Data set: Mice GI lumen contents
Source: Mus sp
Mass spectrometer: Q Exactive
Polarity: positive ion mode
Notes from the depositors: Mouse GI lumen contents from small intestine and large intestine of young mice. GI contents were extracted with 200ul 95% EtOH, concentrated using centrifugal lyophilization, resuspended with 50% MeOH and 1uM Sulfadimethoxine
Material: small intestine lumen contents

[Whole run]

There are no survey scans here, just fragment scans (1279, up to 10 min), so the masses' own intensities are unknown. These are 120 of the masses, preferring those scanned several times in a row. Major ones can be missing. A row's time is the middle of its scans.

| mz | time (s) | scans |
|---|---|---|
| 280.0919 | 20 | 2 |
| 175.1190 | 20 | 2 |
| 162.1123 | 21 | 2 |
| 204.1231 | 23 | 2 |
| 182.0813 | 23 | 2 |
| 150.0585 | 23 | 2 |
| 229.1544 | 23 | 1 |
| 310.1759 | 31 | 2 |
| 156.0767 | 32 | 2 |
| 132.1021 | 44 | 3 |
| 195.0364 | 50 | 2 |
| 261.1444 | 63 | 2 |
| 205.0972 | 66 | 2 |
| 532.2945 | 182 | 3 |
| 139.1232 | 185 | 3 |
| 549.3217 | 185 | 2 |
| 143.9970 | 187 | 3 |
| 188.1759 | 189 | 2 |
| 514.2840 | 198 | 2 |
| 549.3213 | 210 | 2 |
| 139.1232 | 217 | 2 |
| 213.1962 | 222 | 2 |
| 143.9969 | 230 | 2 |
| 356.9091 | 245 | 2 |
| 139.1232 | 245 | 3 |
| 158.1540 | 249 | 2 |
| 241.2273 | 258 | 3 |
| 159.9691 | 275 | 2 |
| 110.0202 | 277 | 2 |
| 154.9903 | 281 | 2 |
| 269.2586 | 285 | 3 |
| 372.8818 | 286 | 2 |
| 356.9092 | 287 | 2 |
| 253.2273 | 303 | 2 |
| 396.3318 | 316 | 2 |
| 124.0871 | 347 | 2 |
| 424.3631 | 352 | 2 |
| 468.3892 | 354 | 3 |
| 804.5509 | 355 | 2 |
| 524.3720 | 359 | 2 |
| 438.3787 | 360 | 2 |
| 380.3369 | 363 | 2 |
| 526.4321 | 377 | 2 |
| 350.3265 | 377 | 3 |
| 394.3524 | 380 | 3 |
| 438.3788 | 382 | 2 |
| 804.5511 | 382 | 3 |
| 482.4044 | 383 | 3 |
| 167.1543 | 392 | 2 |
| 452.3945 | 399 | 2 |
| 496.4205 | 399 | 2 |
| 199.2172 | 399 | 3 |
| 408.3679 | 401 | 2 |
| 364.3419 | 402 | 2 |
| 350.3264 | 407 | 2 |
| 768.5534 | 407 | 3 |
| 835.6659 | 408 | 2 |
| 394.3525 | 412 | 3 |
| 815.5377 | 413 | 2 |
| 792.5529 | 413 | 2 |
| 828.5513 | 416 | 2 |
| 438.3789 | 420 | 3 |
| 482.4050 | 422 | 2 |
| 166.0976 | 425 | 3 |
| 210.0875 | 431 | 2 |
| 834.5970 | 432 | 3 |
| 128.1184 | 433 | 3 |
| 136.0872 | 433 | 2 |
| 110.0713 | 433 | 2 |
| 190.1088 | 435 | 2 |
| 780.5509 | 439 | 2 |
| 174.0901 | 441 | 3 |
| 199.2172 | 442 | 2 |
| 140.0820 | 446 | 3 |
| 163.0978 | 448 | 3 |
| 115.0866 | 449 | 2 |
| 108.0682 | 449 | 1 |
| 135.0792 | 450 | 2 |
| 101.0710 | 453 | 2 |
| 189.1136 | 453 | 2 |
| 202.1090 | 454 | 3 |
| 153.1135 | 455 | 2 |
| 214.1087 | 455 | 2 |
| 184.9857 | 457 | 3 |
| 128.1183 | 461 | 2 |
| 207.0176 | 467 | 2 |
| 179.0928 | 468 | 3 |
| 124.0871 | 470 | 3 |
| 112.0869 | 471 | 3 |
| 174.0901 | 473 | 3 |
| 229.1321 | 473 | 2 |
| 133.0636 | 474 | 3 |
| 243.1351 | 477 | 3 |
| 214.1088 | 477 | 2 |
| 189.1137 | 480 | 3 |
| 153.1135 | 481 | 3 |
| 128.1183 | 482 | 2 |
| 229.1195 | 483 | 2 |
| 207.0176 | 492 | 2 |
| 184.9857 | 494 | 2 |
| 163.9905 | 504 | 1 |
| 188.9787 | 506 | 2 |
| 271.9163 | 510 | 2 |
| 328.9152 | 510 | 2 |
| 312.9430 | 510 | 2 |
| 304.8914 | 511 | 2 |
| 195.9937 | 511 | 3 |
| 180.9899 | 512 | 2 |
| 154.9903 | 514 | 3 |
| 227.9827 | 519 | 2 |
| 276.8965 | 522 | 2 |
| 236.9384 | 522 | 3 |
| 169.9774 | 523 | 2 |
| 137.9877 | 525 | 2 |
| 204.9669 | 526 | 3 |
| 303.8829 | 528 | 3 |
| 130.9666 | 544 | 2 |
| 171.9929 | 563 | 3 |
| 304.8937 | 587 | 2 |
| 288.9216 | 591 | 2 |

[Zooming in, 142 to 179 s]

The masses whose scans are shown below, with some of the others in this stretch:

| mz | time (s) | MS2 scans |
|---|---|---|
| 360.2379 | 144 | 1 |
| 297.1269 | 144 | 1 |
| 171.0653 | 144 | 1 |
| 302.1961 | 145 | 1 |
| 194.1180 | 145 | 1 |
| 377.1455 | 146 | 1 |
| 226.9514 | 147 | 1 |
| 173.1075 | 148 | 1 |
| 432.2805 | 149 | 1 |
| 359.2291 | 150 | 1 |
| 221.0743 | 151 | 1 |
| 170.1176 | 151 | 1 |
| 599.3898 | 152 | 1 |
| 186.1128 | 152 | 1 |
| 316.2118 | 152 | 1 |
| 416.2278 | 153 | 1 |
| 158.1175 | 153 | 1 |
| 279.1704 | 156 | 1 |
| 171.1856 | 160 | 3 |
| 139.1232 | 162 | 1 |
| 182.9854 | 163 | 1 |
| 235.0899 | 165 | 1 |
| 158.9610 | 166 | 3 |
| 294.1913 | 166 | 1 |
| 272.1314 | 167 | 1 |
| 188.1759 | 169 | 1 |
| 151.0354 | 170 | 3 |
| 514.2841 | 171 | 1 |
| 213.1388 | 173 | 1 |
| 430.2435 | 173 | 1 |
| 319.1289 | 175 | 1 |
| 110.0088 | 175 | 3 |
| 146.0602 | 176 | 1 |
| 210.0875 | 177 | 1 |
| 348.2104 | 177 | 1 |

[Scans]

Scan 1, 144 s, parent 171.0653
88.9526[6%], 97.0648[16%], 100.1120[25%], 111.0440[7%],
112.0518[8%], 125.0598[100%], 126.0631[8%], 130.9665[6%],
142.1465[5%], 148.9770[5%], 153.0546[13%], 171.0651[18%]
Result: [M+H]+ of C8H10O4; a weak lead is Penicillic acid, C=C(C)C(=O)C(=CC(=O)O)OC or something close to it.
Ranked candidates for C8H10O4 [M+H]+: Penicillic acid, C=C(C)C(=O)C(=CC(=O)O)OC: 36%; 5-hydroxy-4-methoxy-5-prop-1-en-2-ylfuran-2-one, C=C(C)C1(O)OC(=O)C=C1OC: 10%; 2-methoxy-4-methyl-3-oxocyclopentene-1-carboxylic acid, COC1=C(C(=O)O)CC(C)C1=O: 5%; Aspersclerotiorone G, C=C(OC)C1(O)OC(=O)C=C1C: 4%; none of these: 45%
Peaks: 171.0651 C8H11O4+ (precursor); 153.0546 C8H9O3+ loss of H2O; 125.0598 C7H9O2+ loss of CH2O2; 111.0440 C6H7O2+ loss of C2H4O2; 97.0648 C6H9O+ loss of C2H2O3

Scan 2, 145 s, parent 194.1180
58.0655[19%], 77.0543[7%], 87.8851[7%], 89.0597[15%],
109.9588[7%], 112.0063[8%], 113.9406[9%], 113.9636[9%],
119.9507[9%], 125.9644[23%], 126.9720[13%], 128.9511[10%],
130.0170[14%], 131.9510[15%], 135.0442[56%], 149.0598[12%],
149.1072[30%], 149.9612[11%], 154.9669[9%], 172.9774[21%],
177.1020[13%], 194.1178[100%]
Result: Composition C11H16NO2+; not identified further. A better scan would help confirm this.

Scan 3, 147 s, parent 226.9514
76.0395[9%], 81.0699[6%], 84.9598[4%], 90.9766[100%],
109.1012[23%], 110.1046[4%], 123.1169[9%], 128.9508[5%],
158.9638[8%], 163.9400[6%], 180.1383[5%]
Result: Likely salt cluster ion.

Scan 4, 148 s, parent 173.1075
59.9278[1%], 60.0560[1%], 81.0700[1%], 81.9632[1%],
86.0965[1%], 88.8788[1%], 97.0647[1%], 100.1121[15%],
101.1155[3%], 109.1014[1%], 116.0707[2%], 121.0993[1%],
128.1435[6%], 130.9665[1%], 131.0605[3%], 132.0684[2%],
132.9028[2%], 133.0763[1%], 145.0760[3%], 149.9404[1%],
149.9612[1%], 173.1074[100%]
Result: Tentative composition C11H13N2+. The call may need more than this one scan.

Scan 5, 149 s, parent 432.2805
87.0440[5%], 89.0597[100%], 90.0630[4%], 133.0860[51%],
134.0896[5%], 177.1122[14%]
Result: Likely Nonaethylene glycol, OCCOCCOCCOCCOCCOCCOCCOCCOCCO (C18H38O10, [M+NH4]+). Class: Organooxygen compounds.
Ranked candidates for C18H38O10 [M+NH4]+: Nonaethylene glycol, OCCOCCOCCOCCOCCOCCOCCOCCOCCO: 86%; none of these: 14%
Peaks: 177.1122 C8H17O4+ (piece *CCOCCOCCOCCO); 133.0860 C6H13O3+ (piece *CCOCCOCCO); 89.0597 C4H9O2+ (piece *CCOCCO); 87.0440 C4H7O2+

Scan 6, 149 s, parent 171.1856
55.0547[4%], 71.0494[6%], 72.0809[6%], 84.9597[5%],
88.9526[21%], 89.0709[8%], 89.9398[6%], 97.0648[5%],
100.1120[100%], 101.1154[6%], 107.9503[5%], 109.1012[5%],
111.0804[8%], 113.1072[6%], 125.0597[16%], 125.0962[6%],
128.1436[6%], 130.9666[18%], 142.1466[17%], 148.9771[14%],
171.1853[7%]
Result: Ion C10H23N2+, likely [M+H]+ of C10H22N2; structure open.
Peaks: 171.1853 C10H23N2+ (precursor); 128.1436 C8H18N+ loss of C2H5N; 113.1072 C6H13N2+ loss of C4H10; 100.1120 C6H14N+ loss of C4H9N; 72.0809 C4H10N+ loss of C6H13N; 55.0547 C4H7+ loss of C6H16N2

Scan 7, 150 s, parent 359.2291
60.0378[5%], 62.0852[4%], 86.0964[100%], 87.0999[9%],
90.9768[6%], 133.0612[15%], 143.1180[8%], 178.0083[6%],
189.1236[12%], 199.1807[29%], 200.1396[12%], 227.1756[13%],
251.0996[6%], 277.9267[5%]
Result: [M+H]+ of C16H30N4O5; a weak lead is Ile-Leu-Asn, CCC(C)C(N)C(=O)NC(CC(C)C)C(=O)NC(CC(N)=O)C(=O)O or something close to it. Class: Polypeptides.
Ranked candidates for C16H30N4O5 [M+H]+: Ile-Leu-Asn, CCC(C)C(N)C(=O)NC(CC(C)C)C(=O)NC(CC(N)=O)C(=O)O: 10%; Leu-Leu-Asn, CC(C)CC(N)C(=O)NC(CC(C)C)C(=O)NC(CC(N)=O)C(=O)O: 6%; Leu-Ile-Asn, CCC(C)C(NC(=O)C(N)CC(C)C)C(=O)NC(CC(N)=O)C(=O)O: 5%; Ile-Ile-Asn, CCC(C)C(N)C(=O)NC(C(=O)NC(CC(N)=O)C(=O)O)C(C)CC: 5%; none of these: 74%
Peaks: 227.1756 C12H23N2O2+ loss of C4H8N2O3; 200.1396 C9H18N3O2+ loss of C7H13NO3; 199.1807 C11H23N2O+ loss of C5H8N2O4; 189.1236 C8H17N2O3+ loss of C8H14N2O2; 143.1180 C7H15N2O+; 133.0612 C4H9N2O3+; 86.0964 C5H12N+

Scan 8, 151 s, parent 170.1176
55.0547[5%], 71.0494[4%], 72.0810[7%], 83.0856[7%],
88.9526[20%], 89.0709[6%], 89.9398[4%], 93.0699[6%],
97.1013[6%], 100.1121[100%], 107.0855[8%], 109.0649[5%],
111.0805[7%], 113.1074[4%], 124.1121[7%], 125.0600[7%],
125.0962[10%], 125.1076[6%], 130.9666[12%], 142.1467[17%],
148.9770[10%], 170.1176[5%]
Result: Ion C9H16NO2+, likely [M+H]+ of C9H15NO2; structure open.
Peaks: 170.1176 C9H16NO2+ (precursor); 125.0962 C8H13O+ loss of CH3NO; 125.0600 C7H9O2+ loss of C2H7N; 124.1121 C8H14N+ loss of CH2O2; 111.0805 C7H11O+ loss of C2H5NO; 109.0649 C7H9O+ loss of C2H7NO; 107.0855 C8H11+ loss of CH5NO2; 100.1121 C6H14N+ loss of C3H2O2; 97.1013 C7H13+ loss of C2H3NO2; 93.0699 C7H9+ loss of C2H7NO2; 83.0856 C6H11+ loss of C3H5NO2; 72.0810 C4H10N+ loss of C5H6O2; 71.0494 C4H7O+ loss of C5H9NO; 55.0547 C4H7+ loss of C5H9NO2

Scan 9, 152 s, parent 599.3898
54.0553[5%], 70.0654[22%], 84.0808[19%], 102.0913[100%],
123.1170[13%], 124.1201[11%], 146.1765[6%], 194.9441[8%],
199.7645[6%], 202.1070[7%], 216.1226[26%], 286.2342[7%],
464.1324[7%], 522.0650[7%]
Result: Tentative formulas, best first: C31H55N2O9+, score 0.50. If C31H55N2O9+: assigned ions: 216.1226 C10H18NO4+, 202.1070 C9H16NO4+, 123.1170 C9H15+, 102.0913 C5H12NO+, 84.0808 C5H10N+, 70.0654 C4H8N+.

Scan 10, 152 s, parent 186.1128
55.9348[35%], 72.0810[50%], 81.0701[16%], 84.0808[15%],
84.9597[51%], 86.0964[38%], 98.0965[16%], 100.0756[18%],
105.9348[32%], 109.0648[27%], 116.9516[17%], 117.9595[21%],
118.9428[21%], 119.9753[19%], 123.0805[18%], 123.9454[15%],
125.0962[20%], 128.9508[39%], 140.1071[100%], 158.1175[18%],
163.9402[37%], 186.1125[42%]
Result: Ion C9H16NO3+, likely [M+H]+ of C9H15NO3; structure open. Class: Carboxylic acids and derivatives.
Peaks: 186.1125 C9H16NO3+ (precursor); 158.1175 C8H16NO2+ loss of CO; 140.1071 C8H14NO+ loss of CH2O2; 125.0962 C8H13O+ loss of CH3NO2; 123.0805 C8H11O+ loss of CH5NO2; 109.0648 C7H9O+ loss of C2H7NO2; 100.0756 C5H10NO+ loss of C4H6O2; 98.0965 C6H12N+ loss of C3H4O3; 86.0964 C5H12N+ loss of C4H4O3; 84.0808 C5H10N+ loss of C4H6O3; 81.0701 C6H9+ loss of C3H7NO3; 72.0810 C4H10N+ loss of C5H6O3

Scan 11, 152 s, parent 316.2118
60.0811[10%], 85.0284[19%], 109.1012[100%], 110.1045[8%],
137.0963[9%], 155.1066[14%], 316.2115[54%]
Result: A weak lead: CAR 9:1;O, C16H29NO5, [M+H]+.
Peaks: 316.2115 C16H30NO5+ (precursor); 155.1066 C9H15O2+ loss of C7H15NO3; 137.0963 C9H13O+ loss of C7H17NO4; 109.1012 C8H13+; 85.0284 C4H5O2+; 60.0811 C3H10N+

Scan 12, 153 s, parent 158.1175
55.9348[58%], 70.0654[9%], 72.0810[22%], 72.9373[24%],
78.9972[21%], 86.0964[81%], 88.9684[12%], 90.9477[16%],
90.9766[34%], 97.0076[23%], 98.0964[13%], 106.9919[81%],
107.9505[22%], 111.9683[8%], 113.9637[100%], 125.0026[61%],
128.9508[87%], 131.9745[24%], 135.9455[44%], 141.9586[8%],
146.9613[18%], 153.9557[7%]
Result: Composition C8H16NO2+; not identified further. Possibly formed in the source. Some main peaks are unassigned, so the spectrum may be mixed.

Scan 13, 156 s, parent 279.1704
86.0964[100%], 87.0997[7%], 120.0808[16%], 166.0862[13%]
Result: [M+H]+ of C15H22N2O3; a weak lead is H-Leu-Phe-OH, CC(C)CC(N)C(=O)NC(Cc1ccccc1)C(=O)O or something close to it. Class: Carboxylic acids and derivatives.
Peaks: 166.0862 C9H12NO2+ loss of C6H11NO; 120.0808 C8H10N+ loss of C7H13NO3; 86.0964 C5H12N+ loss of C10H11NO3

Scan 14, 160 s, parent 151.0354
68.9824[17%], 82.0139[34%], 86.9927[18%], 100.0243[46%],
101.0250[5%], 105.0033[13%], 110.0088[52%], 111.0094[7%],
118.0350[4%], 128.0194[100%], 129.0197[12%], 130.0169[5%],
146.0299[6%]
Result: Likely magnesium adduct ion: MgC5H7N2O2+.

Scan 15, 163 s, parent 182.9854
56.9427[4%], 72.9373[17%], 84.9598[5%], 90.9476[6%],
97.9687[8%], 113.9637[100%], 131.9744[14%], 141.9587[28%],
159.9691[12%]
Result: Likely inorganic or metal-containing ion.

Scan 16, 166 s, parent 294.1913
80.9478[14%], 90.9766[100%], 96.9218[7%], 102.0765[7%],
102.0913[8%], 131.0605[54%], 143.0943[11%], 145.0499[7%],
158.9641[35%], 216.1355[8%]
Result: Likely inorganic or metal-containing ion. A better scan would help confirm this.

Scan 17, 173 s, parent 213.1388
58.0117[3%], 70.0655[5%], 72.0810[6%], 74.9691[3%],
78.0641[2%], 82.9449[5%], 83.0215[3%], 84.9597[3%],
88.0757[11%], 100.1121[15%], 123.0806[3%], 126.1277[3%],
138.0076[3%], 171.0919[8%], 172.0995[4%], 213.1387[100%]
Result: Tentative composition C14H17N2+. A better scan would help confirm this.

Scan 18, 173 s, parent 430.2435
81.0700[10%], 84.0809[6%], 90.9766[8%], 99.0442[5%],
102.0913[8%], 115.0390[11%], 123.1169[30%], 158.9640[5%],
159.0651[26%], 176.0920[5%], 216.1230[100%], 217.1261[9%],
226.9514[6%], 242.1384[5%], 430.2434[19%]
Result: Likely COC(=O)CCC(=O)OCCN1C(C)(C)CC(OC(=O)CCC(=O)OC)CC1(C)C (C21H35NO8, [M+H]+). Class: Carboxylic acids and derivatives.
Ranked candidates for C21H35NO8 [M+H]+: COC(=O)CCC(=O)OCCN1C(C)(C)CC(OC(=O)CCC(=O)OC)CC1(C)C: 78%; none of these: 22%
Peaks: 430.2434 C21H36NO8+ (precursor); 242.1384 C12H20NO4+ loss of C9H16O4; 216.1230 C10H18NO4+; 176.0920 C7H14NO4+; 159.0651 C7H11O4+ (piece *CCOC(=O)CCC(=O)OC); 123.1169 C9H15+; 115.0390 C5H7O3+ (piece *C(=O)CCC(=O)OC); 102.0913 C5H12NO+; 99.0442 C5H7O2+; 84.0809 C5H10N+ tetrahydropyridinium (piperidine type); 81.0700 C6H9+

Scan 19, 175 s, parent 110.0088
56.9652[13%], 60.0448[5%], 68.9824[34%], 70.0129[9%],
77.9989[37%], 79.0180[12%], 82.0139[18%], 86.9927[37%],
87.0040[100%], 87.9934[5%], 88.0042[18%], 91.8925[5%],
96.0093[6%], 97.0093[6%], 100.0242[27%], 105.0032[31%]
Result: Likely magnesium adduct ion: MgC3H4NO2+.

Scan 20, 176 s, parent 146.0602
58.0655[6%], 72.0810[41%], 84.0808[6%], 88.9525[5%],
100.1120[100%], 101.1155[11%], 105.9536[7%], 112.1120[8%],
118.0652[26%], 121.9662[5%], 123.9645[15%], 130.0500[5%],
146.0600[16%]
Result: Composition C9H8NO+; not identified further. A better scan would help confirm this. Some main peaks are unassigned, so the spectrum may be mixed.

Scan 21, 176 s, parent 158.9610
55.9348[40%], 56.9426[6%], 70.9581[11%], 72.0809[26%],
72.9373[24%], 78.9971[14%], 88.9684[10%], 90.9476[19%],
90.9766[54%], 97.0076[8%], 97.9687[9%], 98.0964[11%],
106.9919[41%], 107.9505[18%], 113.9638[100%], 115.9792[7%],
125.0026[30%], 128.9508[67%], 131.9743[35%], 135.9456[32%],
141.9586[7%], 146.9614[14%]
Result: Likely inorganic or metal-containing ion.

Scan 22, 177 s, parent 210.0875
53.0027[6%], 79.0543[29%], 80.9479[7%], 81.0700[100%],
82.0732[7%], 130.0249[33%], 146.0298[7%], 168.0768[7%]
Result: Tentative formulas, best first: C9H12N3O3+, score 0.63. If C9H12N3O3+: assigned ions: 168.0768 C7H10N3O2+, 130.0249 C3H4N3O3+, 81.0700 C6H9+, 79.0543 C6H7+, 53.0027 C3HO+.

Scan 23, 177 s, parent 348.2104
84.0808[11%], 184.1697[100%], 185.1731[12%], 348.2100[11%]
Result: Tentative formulas, best first: C19H30N3OS+, score 0.81. The first would be C19H29N3OS as [M+H]+. If C19H30N3OS+: peaks explained: 184.1697 C11H22NO+, 84.0808 C5H10N+.

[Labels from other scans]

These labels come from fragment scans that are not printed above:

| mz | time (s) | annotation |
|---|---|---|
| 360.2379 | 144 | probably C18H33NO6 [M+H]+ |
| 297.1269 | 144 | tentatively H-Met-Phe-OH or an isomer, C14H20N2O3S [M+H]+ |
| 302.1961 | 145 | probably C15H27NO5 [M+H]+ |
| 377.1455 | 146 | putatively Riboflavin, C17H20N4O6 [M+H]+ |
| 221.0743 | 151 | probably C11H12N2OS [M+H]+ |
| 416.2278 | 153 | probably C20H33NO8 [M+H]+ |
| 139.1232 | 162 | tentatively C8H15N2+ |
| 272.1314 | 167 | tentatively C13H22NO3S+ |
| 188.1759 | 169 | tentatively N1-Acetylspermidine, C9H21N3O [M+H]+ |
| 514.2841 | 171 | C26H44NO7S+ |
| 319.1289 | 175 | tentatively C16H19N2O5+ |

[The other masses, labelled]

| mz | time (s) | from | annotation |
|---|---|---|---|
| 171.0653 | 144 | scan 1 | tentatively Penicillic acid or an isomer, C8H10O4 [M+H]+ |
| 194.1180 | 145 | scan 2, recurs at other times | probably C11H16NO2+ (perhaps background, or a peak's tail) |
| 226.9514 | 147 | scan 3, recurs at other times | probably a salt cluster ion (perhaps background, or a peak's tail) |
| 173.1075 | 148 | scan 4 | tentatively C11H13N2+ |
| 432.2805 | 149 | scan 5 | likely Nonaethylene glycol, C18H38O10 [M+NH4]+, usually a lab contaminant |
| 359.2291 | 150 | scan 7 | tentatively Ile-Leu-Asn or an isomer, C16H30N4O5 [M+H]+ |
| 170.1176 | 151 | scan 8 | probably C9H15NO2 [M+H]+ |
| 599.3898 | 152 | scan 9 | no label |
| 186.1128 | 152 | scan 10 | probably C9H15NO3 [M+H]+ |
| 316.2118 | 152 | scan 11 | tentatively CAR 9:1;O, C16H29NO5 [M+H]+ |
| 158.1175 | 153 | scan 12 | probably C8H16NO2+ (the spectrum may be mixed) |
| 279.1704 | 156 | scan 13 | tentatively H-Leu-Phe-OH or an isomer, C15H22N2O3 [M+H]+ |
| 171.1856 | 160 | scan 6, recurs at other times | probably C10H22N2 [M+H]+ (perhaps background, or a peak's tail) |
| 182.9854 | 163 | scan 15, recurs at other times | probably an inorganic or metal-containing ion (perhaps background, or a peak's tail) |
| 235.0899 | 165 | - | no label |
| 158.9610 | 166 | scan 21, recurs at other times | probably an inorganic or metal-containing ion (perhaps background, or a peak's tail) |
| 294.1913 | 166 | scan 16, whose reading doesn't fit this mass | no label |
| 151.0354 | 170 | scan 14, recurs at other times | probably a magnesium adduct ion (perhaps background, or a peak's tail) |
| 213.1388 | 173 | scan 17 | tentatively C14H17N2+ |
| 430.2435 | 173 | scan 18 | likely COC(=O)CCC(=O)OCCN1C(C)(C)CC(OC(=O)CCC(=O)OC)CC1(C)C, C21H35NO8 [M+H]+, usually a lab contaminant |
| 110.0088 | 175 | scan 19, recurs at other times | probably a magnesium adduct ion (perhaps background, or a peak's tail) |
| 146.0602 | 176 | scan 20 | probably C9H8NO+ (the spectrum may be mixed) |
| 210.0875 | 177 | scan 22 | no label |
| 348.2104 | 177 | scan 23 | no label |